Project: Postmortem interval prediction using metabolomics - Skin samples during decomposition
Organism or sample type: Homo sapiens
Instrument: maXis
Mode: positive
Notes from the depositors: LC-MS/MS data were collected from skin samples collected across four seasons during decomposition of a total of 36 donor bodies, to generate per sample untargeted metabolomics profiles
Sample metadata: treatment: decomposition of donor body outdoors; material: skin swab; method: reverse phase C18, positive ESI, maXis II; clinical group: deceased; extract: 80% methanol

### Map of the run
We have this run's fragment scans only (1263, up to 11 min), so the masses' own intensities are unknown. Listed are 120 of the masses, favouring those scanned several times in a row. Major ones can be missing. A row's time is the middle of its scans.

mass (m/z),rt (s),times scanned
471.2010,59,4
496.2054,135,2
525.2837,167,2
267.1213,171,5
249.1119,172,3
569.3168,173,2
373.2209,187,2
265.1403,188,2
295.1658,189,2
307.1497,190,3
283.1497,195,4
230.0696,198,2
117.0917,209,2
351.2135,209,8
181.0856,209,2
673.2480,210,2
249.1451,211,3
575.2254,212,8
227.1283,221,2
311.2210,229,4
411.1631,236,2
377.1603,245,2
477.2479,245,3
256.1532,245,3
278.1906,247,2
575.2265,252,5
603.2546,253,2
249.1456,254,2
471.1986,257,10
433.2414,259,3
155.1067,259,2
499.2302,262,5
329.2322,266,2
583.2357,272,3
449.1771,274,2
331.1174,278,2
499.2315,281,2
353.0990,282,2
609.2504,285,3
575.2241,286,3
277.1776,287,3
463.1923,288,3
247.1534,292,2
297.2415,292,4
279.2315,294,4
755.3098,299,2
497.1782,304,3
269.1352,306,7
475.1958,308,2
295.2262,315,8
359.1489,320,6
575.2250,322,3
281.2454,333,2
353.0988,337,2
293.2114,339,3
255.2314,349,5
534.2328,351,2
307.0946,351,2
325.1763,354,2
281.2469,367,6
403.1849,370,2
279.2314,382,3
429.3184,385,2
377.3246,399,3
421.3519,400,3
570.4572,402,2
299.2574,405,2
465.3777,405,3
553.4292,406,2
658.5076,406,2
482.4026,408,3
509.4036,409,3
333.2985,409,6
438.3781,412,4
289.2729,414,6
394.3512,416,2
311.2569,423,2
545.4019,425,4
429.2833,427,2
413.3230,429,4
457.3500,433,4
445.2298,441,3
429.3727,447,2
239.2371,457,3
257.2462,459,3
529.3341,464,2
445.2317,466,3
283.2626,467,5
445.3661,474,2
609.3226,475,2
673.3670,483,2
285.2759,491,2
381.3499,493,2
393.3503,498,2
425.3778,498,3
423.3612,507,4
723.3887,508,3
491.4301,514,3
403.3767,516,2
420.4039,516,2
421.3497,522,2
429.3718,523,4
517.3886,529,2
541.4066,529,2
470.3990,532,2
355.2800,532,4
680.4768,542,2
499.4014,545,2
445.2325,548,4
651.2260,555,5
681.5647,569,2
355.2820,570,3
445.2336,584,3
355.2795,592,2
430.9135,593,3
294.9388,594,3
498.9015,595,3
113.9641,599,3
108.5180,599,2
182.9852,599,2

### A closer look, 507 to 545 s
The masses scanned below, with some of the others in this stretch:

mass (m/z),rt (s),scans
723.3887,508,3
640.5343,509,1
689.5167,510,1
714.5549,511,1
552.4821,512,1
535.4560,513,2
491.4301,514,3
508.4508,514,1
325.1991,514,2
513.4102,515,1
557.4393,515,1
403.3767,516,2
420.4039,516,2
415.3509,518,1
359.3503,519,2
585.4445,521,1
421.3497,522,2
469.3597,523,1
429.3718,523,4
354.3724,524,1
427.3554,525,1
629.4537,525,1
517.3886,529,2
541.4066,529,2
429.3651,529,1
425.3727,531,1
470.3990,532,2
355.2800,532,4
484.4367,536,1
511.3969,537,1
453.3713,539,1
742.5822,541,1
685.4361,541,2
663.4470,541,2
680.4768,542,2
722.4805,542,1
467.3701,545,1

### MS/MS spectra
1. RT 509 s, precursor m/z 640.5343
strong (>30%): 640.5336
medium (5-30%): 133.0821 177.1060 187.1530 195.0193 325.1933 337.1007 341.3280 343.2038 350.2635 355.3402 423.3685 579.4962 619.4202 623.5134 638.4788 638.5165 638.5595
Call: Mass differences fit NH3 to 623.5134. Best ion formula, uncertain: C34H74NO9+. This scan alone may not settle the call.

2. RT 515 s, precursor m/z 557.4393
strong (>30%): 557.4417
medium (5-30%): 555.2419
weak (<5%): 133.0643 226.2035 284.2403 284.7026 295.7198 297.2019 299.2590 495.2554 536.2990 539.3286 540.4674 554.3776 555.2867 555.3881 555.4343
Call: Best ion formula, uncertain: C30H62NaO7+. Another ion of the same compound would help confirm this.

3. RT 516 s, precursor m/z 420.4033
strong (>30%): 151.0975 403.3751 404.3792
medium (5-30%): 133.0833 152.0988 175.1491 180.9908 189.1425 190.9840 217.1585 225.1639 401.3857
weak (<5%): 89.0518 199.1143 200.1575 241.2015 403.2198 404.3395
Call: Mass differences fit NH3 to 403.3751. Best ion formula, uncertain: C24H54NO4+. Another ion of the same compound would help confirm this. Confidence 0.71.

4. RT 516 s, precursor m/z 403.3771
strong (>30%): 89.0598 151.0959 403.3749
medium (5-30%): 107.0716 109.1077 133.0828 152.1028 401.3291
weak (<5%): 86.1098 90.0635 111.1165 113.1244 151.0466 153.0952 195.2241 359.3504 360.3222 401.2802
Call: Tentatively 2-[2-(2-octadecoxyethoxy)ethoxy]ethanol, CCCCCCCCCCCCCCCCCCOCCOCCOCCO or a related isomer (C24H50O4, [M+H]+). This scan alone may not settle the call. Confidence 0.52.

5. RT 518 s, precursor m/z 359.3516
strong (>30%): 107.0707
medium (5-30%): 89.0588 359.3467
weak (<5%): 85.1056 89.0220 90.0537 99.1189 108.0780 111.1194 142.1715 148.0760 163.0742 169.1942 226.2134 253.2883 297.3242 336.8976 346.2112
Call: C22H47O3+; most likely C22H46O3 as [M+H]+. No structure assigned. This scan alone may not settle the call. Confidence 0.77.
Chance of each structure for C22H46O3 [M+H]+:
2-(2-octadecoxyethoxy)ethanol, CCCCCCCCCCCCCCCCCCOCCOCCO (32%)
not listed (68%)

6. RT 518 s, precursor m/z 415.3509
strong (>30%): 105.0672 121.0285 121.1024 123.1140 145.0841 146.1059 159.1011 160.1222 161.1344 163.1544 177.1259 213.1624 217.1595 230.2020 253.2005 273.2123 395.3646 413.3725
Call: Best ion formula, uncertain: C28H47O2+. This scan alone may not settle the call. Some main peaks are unassigned, so the spectrum may be mixed.

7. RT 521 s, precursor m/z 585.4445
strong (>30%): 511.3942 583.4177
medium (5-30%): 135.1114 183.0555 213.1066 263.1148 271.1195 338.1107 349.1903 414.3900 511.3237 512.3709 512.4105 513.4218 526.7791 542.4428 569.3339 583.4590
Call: Mass differences fit HNCO to 542.4428. Small ions: 135.1114 C5H15N2O2+. No formula scored well. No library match.

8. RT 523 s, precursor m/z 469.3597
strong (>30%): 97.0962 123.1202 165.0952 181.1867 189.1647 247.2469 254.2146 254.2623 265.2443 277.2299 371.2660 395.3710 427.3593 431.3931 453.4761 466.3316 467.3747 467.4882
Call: Best ion formula, uncertain: C29H50NaO3+. Another ion of the same compound would help confirm this. Some main peaks are unassigned, so the spectrum may be mixed.

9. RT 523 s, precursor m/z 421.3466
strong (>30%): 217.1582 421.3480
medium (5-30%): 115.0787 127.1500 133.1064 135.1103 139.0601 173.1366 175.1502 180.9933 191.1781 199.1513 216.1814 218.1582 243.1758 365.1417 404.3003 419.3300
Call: Best ion formula, uncertain: C30H45O+. This scan alone may not settle the call.

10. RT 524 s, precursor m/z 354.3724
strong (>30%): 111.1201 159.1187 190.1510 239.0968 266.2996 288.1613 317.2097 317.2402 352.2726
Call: Best ion formula, uncertain: C23H48NO+. This scan alone may not settle the call. Some main peaks are unassigned, so the spectrum may be mixed.

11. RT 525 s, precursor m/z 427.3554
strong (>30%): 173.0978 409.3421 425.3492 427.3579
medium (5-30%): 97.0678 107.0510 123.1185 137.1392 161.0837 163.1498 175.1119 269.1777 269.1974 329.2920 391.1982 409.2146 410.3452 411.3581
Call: Best ion formula, uncertain: C29H47O2+. This scan alone may not settle the call. Confidence 0.79.

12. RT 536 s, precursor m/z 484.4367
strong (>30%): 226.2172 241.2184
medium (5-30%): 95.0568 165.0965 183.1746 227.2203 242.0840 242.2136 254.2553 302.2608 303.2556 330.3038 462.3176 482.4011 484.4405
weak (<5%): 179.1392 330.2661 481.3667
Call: Candidate ion formulas, none certain: C29H58NO4+ 0.68. If right, neutral C29H57NO4, [M+H]+. Assuming C29H58NO4+: assigned product ions: 242.2136 C14H28NO2+, 241.2184 C15H29O2+, 226.2172 C14H28NO+, 183.1746 C12H23O+. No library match.

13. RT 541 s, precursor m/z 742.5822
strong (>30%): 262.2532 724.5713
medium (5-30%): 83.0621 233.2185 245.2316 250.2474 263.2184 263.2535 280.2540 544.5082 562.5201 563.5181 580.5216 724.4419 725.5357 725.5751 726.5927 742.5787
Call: Fragment formulas: 724.5713 C42H78NO8+, 562.5201 C36H68NO3+, 262.2532 C18H32N+. C42H80NO9+; most likely C42H79NO9 as [M+H]+. No structure assigned. Confidence 0.93. Likely class: Sphingolipids.

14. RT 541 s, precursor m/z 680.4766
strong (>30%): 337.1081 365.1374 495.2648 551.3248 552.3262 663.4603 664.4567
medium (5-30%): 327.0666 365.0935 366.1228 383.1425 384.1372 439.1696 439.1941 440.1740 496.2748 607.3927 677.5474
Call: Best ion formula, uncertain: C42H67NO4P+. This scan alone may not settle the call. Confidence 0.79.

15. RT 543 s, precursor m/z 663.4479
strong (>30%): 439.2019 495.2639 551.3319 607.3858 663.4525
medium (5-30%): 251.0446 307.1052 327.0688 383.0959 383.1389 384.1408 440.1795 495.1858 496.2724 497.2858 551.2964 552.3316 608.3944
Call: Fragment formulas: 551.3319 C34H48O4P+, 495.2639 C30H40O4P+, 439.2019 C26H32O4P+. C42H63O4P, [M+H]+: Tris(2,4-di-tert-butylphenyl)phosphate or an isomer (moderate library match). O(c1ccc(C(C)(C)C)cc1C(C)(C)C)P(=O)(Oc1ccc(C(C)(C)C)cc1C(C)(C)C)Oc1ccc(C(C)(C)C)cc1C(C)(C)C

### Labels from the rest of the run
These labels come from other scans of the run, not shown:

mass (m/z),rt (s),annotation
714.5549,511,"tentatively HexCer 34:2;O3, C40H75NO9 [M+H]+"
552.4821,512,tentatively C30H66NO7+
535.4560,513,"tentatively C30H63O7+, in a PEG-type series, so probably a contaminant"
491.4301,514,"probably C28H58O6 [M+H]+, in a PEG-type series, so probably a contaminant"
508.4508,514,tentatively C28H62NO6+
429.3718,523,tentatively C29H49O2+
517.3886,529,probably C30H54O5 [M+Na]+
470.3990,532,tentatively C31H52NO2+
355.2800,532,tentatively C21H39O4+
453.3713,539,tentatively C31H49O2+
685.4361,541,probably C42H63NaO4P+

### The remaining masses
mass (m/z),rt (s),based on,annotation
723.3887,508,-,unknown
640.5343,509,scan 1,tentatively C34H74NO9+
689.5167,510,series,"probably an ethoxylated polymer, one of a series 44.026 Da apart in neutral mass"
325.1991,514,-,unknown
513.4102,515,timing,"probably [M+Na]+ of the molecule that gives 491.4301 (C28H58O6), in a PEG-type series, so probably a contaminant"
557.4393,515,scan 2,"tentatively C30H62NaO7+, in a PEG-type series, so probably a contaminant"
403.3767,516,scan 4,"tentatively 2-[2-(2-octadecoxyethoxy)ethoxy]ethanol or an isomer, C24H50O4 [M+H]+, usually a lab contaminant"
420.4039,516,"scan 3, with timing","probably [M+NH4]+ of the molecule that gives 403.3767 (tentatively 2-[2-(2-octadecoxyethoxy)ethoxy]ethanol or an isomer), usually a lab contaminant"
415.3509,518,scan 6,tentatively C28H47O2+ (the spectrum may be mixed)
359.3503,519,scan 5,"probably C22H46O3 [M+H]+, in a PEG-type series, so probably a contaminant"
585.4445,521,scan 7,unknown
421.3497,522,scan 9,tentatively C30H45O+
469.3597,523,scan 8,tentatively C29H50NaO3+ (the spectrum may be mixed)
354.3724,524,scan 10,tentatively C23H48NO+ (the spectrum may be mixed)
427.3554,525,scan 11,tentatively C29H47O2+
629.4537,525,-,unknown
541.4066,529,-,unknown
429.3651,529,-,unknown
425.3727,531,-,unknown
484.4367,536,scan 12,unknown
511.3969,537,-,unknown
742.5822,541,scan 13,probably C42H79NO9 [M+H]+
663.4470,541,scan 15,"tentatively Tris(2,4-di-tert-butylphenyl)phosphate or an isomer, C42H63O4P [M+H]+, usually a lab contaminant"
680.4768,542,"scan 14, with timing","probably [M+NH4]+ of the molecule that gives 663.4470 (tentatively Tris(2,4-di-tert-butylphenyl)phosphate or an isomer), usually a lab contaminant"
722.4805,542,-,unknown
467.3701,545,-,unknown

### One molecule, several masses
- At 514 s, 2 masses probably come from one molecule, C28H58O6, in a PEG-type series, so probably a contaminant: 491.4301 [M+H]+ and 513.4102 [M+Na]+.
- At 516 s, 2 masses probably come from one molecule, tentatively 2-[2-(2-octadecoxyethoxy)ethoxy]ethanol or an isomer (C24H50O4), usually a lab contaminant: 403.3767 [M+H]+ and 420.4039 [M+NH4]+.
- At 541 s, 2 masses probably come from one molecule, tentatively Tris(2,4-di-tert-butylphenyl)phosphate or an isomer (C42H63O4P), usually a lab contaminant: 663.4470 [M+H]+ and 680.4768 [M+NH4]+.